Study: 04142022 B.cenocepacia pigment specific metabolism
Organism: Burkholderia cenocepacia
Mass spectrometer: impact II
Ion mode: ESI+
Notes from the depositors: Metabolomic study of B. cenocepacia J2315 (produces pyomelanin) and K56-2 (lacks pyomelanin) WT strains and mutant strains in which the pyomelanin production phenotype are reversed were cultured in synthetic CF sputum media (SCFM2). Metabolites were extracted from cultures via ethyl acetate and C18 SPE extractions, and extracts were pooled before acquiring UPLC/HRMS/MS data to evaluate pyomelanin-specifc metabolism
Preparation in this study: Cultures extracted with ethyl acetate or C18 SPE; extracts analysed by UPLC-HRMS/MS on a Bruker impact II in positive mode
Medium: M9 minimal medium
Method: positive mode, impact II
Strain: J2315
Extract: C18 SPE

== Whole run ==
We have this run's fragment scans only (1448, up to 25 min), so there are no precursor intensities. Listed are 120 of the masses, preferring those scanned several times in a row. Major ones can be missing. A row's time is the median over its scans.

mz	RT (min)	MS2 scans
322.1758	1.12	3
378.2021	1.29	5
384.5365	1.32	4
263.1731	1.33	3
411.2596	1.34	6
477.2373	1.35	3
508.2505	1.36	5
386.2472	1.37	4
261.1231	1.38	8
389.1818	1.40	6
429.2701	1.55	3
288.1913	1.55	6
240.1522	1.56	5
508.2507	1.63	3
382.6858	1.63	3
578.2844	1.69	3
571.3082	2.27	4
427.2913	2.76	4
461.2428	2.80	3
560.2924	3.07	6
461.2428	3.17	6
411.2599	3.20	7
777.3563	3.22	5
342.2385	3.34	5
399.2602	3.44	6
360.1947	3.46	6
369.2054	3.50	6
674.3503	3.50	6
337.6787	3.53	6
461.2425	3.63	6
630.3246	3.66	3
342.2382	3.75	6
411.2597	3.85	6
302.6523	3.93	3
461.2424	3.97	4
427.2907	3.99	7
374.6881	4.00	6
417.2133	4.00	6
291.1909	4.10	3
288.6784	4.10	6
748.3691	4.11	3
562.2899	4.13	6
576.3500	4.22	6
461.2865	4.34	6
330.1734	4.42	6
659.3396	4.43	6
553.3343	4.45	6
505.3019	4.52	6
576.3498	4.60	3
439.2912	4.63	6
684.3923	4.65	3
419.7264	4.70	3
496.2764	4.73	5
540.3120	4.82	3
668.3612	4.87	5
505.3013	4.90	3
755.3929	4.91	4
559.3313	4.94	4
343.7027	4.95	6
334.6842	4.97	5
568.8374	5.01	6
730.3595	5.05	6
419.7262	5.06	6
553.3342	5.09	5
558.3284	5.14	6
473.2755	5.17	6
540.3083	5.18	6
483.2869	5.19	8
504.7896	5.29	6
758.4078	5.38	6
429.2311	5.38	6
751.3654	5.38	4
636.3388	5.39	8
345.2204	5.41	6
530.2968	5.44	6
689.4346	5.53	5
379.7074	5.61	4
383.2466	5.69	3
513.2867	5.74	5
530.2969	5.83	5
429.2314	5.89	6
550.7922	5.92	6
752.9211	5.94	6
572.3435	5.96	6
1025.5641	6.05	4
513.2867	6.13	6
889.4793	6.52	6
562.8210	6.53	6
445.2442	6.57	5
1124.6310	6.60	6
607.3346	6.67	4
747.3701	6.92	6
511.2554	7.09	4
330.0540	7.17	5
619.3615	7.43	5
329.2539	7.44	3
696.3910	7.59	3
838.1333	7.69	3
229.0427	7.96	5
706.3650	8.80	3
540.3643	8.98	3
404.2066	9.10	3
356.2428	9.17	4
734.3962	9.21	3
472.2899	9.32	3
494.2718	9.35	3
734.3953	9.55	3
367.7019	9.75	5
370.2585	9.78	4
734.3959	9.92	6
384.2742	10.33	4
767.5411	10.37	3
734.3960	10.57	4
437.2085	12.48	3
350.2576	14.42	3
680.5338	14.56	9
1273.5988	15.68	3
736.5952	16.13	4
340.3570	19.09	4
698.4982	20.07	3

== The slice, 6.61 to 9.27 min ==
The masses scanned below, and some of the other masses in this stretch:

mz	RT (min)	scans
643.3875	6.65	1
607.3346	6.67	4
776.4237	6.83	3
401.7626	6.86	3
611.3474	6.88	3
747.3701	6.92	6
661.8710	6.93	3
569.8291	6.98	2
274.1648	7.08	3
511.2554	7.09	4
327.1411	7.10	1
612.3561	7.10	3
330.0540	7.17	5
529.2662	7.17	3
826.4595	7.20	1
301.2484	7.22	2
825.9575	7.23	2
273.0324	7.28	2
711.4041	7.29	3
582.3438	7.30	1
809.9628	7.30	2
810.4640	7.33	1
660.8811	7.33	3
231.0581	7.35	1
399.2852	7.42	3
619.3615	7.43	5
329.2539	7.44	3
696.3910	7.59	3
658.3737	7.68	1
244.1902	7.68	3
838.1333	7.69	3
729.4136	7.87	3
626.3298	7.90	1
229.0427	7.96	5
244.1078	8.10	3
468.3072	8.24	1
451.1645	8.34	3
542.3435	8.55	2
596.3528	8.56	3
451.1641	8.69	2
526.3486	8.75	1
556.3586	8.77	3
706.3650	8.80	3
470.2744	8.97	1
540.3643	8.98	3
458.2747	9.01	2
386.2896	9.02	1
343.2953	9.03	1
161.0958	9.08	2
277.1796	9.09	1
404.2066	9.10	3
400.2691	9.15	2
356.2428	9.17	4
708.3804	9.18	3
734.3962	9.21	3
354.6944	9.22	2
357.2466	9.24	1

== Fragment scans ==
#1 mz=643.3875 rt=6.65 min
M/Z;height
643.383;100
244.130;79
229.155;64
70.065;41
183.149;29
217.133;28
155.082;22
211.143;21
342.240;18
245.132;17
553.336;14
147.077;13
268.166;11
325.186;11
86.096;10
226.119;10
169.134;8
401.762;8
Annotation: Low-mass fragments fit 169.134 C9H17N2O+, 86.096 C5H12N+, 70.065 C4H8N+. Commonly read as 70.065 (proline immonium), though other structures fit. No formula scored well. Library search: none.

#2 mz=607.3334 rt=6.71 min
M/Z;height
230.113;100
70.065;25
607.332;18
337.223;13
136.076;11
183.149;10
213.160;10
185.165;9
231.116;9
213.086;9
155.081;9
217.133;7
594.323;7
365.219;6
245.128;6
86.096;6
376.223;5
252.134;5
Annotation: Low-mass fragments fit 136.076 C8H10NO+, 86.096 C5H12N+, 70.065 C4H8N+. Commonly read as 70.065 (proline immonium), though other structures fit. No formula scored well. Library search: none.

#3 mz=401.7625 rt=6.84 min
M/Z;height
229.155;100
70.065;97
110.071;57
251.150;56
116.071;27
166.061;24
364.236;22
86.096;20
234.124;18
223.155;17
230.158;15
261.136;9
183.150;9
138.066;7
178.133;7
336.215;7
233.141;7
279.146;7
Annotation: Low-mass fragments fit 138.066 C6H8N3O+, 116.071 C5H10NO2+, 110.071 C5H8N3+, 86.096 C5H12N+, 70.065 C4H8N+. Commonly read as 110.071 (histidine immonium), 86.096 (leucine or isoleucine immonium), 70.065 (proline immonium), though other structures fit. No formula scored well. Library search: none.

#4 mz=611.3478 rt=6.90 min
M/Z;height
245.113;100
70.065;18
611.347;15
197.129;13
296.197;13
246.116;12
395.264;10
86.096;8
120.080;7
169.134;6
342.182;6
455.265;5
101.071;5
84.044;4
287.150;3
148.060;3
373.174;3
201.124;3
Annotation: Low-mass fragments fit 169.134 C9H17N2O+, 120.080 C8H10N+, 86.096 C5H12N+, 70.065 C4H8N+. Commonly read as 70.065 (proline immonium), though other structures fit. No formula scored well. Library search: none.

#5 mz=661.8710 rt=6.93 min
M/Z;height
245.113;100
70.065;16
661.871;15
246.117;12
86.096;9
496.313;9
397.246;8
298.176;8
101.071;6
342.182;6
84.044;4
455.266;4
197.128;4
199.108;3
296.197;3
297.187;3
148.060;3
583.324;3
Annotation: Low-mass fragments fit 101.071 C4H9N2O+, 86.096 C5H12N+, 70.065 C4H8N+. Commonly read as 70.065 (proline immonium), though other structures fit. No formula scored well. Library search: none.

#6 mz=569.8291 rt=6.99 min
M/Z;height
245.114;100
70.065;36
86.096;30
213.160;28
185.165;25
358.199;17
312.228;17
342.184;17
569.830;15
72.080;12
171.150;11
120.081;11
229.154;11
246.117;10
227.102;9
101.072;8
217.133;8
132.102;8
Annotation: Low-mass fragments fit 120.081 C8H10N+, 86.096 C5H12N+, 72.080 C4H10N+, 70.065 C4H8N+. Commonly read as 86.096 (leucine or isoleucine immonium), 70.065 (proline immonium), though other structures fit. No formula scored well. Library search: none.

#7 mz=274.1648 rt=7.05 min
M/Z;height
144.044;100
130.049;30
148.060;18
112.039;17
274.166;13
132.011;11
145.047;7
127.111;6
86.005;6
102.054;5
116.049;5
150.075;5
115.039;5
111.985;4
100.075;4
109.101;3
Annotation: C13H24NO5+; most likely C13H23NO5 as [M+H]+. No structure assigned. Estimated probability 0.74. Class: Carboxylic acids and derivatives.
Fragment ions:
274.166: precursor
150.075: C5H12NO4+
148.060: C5H10NO4+
144.044: C9H6NO+
130.049: C5H8NO3+
127.111: C8H15O+
116.049: C8H6N+
115.039: C5H7O3+
112.039: C5H6NO2+
102.054: C4H8NO2+
Possible structures for C13H23NO5 [M+H]+ (probability):
Glu-C8:0, CCCCCCCC(=O)NC(CCC(=O)O)C(=O)O 0.27
other 0.73

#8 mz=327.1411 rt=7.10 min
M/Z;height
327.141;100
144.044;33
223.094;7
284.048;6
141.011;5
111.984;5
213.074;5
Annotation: Ion formula C14H24NaO7+; adduct and structure open. This scan alone may not settle the call.

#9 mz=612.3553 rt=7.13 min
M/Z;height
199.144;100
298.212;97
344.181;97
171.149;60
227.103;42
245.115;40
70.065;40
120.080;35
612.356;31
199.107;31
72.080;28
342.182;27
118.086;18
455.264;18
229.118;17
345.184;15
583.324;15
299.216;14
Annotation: Low-mass fragments fit 171.149 C9H19N2O+, 120.080 C8H10N+, 118.086 C5H12NO2+, 72.080 C4H10N+, 70.065 C4H8N+. Commonly read as 120.080 (phenylalanine immonium), 70.065 (proline immonium), though other structures fit. No formula scored well. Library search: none.

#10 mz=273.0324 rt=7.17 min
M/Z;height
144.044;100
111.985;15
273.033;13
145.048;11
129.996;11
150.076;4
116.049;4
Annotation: [M+H]+ of C13H8N2O3S, probably Indolokine A5, O=C(O)c1csc(C(=O)c2c[nH]c3ccccc23)n1. Estimated probability 0.74. Class: Indoles and derivatives.
Fragment ions:
273.033: precursor
144.044: C9H6NO+ (*C(=O)c1c[nH]c2ccccc12)
129.996: C4H4NO2S+ (*c1nc(C(=O)O)cs1)
111.985: C4H2NOS+
Possible structures for C13H8N2O3S [M+H]+ (probability):
Indolokine A5, O=C(O)c1csc(C(=O)c2c[nH]c3ccccc23)n1 0.74
1H-indole-3-carbonyl 1,3-thiazole-4-carboxylate, O=C(OC(=O)c1c[nH]c2ccccc12)c1cscn1 0.03
other 0.23

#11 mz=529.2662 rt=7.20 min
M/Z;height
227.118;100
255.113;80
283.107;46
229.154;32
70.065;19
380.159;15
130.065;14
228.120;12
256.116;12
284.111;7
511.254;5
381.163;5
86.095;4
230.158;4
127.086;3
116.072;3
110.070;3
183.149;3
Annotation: Ion formula probably C27H37N4O7+. Another ion of the same compound would help confirm this. Estimated probability 0.71.
Fragment ions:
511.254: C27H35N4O6+
380.159: C21H22N3O4+
283.107: C16H15N2O3+
255.113: C15H15N2O2+
229.154: C11H21N2O3+
227.118: C14H15N2O+
130.065: C9H8N+
70.065: C4H8N+

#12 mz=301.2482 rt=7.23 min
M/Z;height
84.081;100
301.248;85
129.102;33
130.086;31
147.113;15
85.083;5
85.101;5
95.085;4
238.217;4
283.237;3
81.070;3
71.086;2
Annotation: Tentatively Lys-C10:0, CCCCCCCCCC(=O)NC(CCCCN)C(=O)O (C16H32N2O3, [M+H]+). Estimated probability 0.66. Class: Carboxylic acids and derivatives.
Fragment ions:
301.248: precursor
147.113: C6H15N2O2+
130.086: C6H12NO2+
129.102: C6H13N2O+
95.085: C7H11+
85.101: C6H13+
84.081: C5H10N+
Possible structures for C16H32N2O3 [M+H]+ (probability):
Lys-C10:0, CCCCCCCCCC(=O)NC(CCCCN)C(=O)O 0.66
other 0.34

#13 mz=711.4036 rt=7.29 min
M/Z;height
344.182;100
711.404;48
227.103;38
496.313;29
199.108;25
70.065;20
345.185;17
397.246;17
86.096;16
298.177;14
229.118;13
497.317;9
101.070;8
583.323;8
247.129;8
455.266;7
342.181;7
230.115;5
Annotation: Low-mass fragments fit 101.070 C4H9N2O+, 86.096 C5H12N+, 70.065 C4H8N+. Commonly read as 86.096 (leucine or isoleucine immonium), 70.065 (proline immonium), though other structures fit. No formula scored well. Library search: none.

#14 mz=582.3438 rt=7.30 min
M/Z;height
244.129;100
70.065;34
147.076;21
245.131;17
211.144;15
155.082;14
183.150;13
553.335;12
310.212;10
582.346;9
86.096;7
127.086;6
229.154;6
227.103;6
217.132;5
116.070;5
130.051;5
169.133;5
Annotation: Low-mass fragments fit 147.076 C5H11N2O3+, 127.086 C6H11N2O+, 116.070 C5H10NO2+, 86.096 C5H12N+, 70.065 C4H8N+. Commonly read as 70.065 (proline immonium), though other structures fit. No formula scored well. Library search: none.

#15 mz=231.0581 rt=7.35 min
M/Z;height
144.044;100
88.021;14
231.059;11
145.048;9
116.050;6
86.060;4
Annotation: Tentatively 3-(4,5-dihydro-1,3-thiazole-2-carbonyl)-1H-indole, O=C(C1=NCCS1)c1c[nH]c2ccccc12 (C12H10N2OS, [M+H]+). Estimated probability 0.56. Class: Indoles and derivatives.
Fragment ions:
231.059: precursor
144.044: C9H6NO+
116.050: C8H6N+
88.021: C3H6NS+
Possible structures for C12H10N2OS [M+H]+ (probability):
3-(4,5-dihydro-1,3-thiazole-2-carbonyl)-1H-indole, O=C(C1=NCCS1)c1c[nH]c2ccccc12 0.56
other 0.44

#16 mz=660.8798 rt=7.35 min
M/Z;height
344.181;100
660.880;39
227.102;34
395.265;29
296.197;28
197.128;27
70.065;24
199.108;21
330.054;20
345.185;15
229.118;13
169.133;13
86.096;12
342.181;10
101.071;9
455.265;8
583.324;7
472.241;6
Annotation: Low-mass fragments fit 101.071 C4H9N2O+, 86.096 C5H12N+, 70.065 C4H8N+. Commonly read as 70.065 (proline immonium), though other structures fit. No formula scored well. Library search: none.

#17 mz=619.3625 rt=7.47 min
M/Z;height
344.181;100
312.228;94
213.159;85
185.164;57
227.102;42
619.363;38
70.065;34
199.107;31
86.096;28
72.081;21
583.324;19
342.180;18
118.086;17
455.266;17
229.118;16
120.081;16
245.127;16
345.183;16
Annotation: Low-mass fragments fit 120.081 C8H10N+, 118.086 C5H12NO2+, 86.096 C5H12N+, 72.081 C4H10N+, 70.065 C4H8N+. Commonly read as 120.081 (phenylalanine immonium), 86.096 (leucine or isoleucine immonium), 70.065 (proline immonium), though other structures fit. No formula scored well. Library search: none.

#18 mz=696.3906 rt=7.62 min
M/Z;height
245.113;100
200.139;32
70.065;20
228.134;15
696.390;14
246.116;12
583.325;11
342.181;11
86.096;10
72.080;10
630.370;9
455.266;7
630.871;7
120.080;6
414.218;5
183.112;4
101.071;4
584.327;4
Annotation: Low-mass fragments fit 120.080 C8H10N+, 86.096 C5H12N+, 72.080 C4H10N+, 70.065 C4H8N+. Commonly read as 70.065 (proline immonium), though other structures fit. No formula scored well. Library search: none.

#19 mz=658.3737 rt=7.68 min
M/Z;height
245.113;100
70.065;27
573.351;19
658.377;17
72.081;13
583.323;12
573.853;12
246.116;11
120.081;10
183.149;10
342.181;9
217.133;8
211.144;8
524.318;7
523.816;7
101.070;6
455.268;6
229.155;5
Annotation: Low-mass fragments fit 120.081 C8H10N+, 101.070 C4H9N2O+, 72.081 C4H10N+, 70.065 C4H8N+. Commonly read as 70.065 (proline immonium), though other structures fit. No formula scored well. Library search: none.

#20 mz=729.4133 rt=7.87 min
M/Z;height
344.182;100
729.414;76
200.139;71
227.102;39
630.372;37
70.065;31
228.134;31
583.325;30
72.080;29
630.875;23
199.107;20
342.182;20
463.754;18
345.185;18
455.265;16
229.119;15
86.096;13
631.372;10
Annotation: Low-mass fragments fit 86.096 C5H12N+, 72.080 C4H10N+, 70.065 C4H8N+. Commonly read as 70.065 (proline immonium), though other structures fit. No formula scored well. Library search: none.

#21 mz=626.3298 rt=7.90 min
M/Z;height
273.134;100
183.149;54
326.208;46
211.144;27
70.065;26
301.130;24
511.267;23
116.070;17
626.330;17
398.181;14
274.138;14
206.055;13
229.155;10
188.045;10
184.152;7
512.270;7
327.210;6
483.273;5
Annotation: C31H44N7O7+; most likely C31H43N7O7 as [M+H]+. No structure assigned. Estimated probability 0.75.
Fragment ions:
626.330: precursor
398.181: C20H24N5O4+
273.134: C14H17N4O2+
229.155: C11H21N2O3+
211.144: C11H19N2O2+
206.055: C9H8N3O3+
188.045: C9H6N3O2+
183.149: C10H19N2O+
116.070: C5H10NO2+
70.065: C4H8N+

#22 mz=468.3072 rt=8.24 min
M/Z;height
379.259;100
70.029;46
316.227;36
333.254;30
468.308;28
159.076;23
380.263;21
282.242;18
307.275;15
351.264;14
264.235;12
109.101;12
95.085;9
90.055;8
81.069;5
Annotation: Tentative formulas, best first: C22H47NO7P+ 0.66. Assuming C22H47NO7P+: assigned product ions: 379.259 C19H40O5P+, 351.264 C18H40O4P+, 333.254 C18H38O3P+, 316.227 C20H30NO2+, 282.242 C17H32NO2+, 109.101 C8H13+, 95.085 C7H11+, 90.055 C3H8NO2+, 81.069 C6H9+, 70.029 C3H4NO+. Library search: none.

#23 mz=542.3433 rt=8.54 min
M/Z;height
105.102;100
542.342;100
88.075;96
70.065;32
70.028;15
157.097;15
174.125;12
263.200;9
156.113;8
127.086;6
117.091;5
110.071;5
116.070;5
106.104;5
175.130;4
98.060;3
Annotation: Low-mass fragments fit 127.086 C6H11N2O+, 117.091 C6H13O2+, 105.102 C4H13N2O+, 88.075 C4H10NO+, 70.065 C4H8N+, 70.028 C3H4NO+. Commonly read as 70.065 (proline immonium), though other structures fit. Tentative formulas, best first: C27H48N3O8+ 0.17. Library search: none.

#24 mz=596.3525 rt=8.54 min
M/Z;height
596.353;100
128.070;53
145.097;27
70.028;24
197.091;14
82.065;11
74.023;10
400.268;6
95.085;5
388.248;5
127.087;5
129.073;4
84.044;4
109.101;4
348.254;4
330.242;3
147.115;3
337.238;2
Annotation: Low-mass fragments fit 145.097 C6H13N2O2+, 128.070 C6H10NO2+, 127.087 C6H11N2O+, 109.101 C8H13+, 95.085 C7H11+, 84.044 C4H6NO+, 82.065 C5H8N+, 74.023 C2H4NO2+, 70.028 C3H4NO+. Tentative formulas, best first: C30H50N3O9+ 0.30. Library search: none.

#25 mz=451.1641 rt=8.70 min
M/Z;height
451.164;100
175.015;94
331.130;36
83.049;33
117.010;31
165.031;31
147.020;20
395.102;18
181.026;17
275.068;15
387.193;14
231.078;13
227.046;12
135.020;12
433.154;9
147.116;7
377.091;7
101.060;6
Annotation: Ion formula probably C19H33O8P2+. Estimated probability 0.61.
Fragment ions:
451.164: precursor
433.154: C19H31O7P2+
395.102: C15H25O8P2+
377.091: C15H23O7P2+
231.078: C10H16O4P+
227.046: C10H12O4P+
181.026: C5H10O5P+
175.015: C6H8O4P+
165.031: C5H10O4P+
147.116: C11H15+
147.020: C5H8O3P+
135.020: C4H8O3P+
101.060: C5H9O2+
83.049: C5H7O+

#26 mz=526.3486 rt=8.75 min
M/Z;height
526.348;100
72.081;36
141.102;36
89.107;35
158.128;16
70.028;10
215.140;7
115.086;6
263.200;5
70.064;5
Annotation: Low-mass fragments fit 141.102 C7H13N2O+, 115.086 C5H11N2O+, 89.107 C4H13N2+, 72.081 C4H10N+, 70.064 C4H8N+, 70.028 C3H4NO+. Tentative formulas, best first: C27H48N3O7+ 0.45. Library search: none.

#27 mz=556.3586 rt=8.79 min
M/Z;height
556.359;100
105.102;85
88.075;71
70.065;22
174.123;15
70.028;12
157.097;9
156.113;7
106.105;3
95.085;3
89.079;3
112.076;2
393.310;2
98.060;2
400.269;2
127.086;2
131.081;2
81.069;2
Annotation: Low-mass fragments fit 157.097 C7H13N2O2+, 105.102 C4H13N2O+, 88.075 C4H10NO+, 70.065 C4H8N+, 70.028 C3H4NO+. Commonly read as 70.065 (proline immonium), though other structures fit. Tentative formulas, best first: C28H50N3O8+ 0.33. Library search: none.

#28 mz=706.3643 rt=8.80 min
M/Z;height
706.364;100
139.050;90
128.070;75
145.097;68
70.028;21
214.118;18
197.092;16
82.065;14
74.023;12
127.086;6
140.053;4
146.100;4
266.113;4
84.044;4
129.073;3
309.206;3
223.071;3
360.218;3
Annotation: Low-mass fragments fit 145.097 C6H13N2O2+, 139.050 C6H7N2O2+, 128.070 C6H10NO2+, 82.065 C5H8N+, 74.023 C2H4NO2+, 70.028 C3H4NO+. No formula scored well. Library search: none.

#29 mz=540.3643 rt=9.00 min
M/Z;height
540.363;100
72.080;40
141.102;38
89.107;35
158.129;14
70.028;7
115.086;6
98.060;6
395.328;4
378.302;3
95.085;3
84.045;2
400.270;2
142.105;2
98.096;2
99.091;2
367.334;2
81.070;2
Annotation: Low-mass fragments fit 141.102 C7H13N2O+, 115.086 C5H11N2O+, 98.060 C5H8NO+, 95.085 C7H11+, 89.107 C4H13N2+, 84.045 C4H6NO+, 72.080 C4H10N+, 70.028 C3H4NO+. Tentative formulas, best first: C28H50N3O7+ 0.09. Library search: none.

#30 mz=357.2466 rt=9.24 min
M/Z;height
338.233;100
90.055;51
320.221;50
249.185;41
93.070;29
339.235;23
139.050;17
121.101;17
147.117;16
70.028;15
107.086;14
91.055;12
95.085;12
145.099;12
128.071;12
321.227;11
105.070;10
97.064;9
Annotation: C19H34NO5+; most likely C19H33NO5 as [M+H]+. No structure assigned. What was isolated is the M+1 isotope of that ion. Estimated probability 0.84.

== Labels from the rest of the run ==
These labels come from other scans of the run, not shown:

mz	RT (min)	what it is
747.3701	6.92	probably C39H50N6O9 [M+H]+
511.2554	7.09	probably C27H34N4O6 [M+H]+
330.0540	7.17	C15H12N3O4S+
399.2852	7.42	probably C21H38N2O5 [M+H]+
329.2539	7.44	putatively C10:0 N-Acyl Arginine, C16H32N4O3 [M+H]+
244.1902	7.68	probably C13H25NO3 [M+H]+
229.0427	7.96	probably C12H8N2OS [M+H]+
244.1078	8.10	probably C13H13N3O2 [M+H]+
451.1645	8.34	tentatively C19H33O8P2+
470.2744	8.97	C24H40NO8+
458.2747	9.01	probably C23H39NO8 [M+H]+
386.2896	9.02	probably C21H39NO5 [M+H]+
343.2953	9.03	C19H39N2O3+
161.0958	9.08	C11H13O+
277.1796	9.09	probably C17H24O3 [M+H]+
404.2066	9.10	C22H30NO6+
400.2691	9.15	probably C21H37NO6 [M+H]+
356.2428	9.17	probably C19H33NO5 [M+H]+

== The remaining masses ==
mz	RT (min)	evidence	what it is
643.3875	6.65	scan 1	unassigned
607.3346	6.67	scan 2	unassigned
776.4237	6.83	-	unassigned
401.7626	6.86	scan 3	unassigned
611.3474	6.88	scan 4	unassigned
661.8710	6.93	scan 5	unassigned
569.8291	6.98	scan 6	unassigned
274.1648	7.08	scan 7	probably C13H23NO5 [M+H]+
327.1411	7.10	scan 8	probably C14H24NaO7+
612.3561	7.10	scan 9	unassigned
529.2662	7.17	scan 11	tentatively C27H37N4O7+
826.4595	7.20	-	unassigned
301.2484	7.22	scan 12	tentatively Lys-C10:0, C16H32N2O3 [M+H]+
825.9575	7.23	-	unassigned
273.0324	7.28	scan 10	likely Indolokine A5, C13H8N2O3S [M+H]+
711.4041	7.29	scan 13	unassigned
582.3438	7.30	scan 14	unassigned
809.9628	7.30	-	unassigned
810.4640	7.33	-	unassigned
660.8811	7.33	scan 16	unassigned
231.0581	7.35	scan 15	tentatively 3-(4,5-dihydro-1,3-thiazole-2-carbonyl)-1H-indole, C12H10N2OS [M+H]+
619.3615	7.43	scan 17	unassigned
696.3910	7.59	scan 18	unassigned
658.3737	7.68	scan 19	unassigned
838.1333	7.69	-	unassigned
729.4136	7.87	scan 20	unassigned
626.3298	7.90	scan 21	probably C31H43N7O7 [M+H]+
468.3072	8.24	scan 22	unassigned
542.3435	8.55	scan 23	unassigned
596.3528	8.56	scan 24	unassigned
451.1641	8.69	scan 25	tentatively C19H33O8P2+
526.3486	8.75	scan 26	unassigned
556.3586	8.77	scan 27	unassigned
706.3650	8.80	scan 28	unassigned
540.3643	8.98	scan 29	unassigned
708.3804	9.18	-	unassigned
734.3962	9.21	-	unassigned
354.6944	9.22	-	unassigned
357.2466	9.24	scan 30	perhaps an isotope peak of C19H34NO5+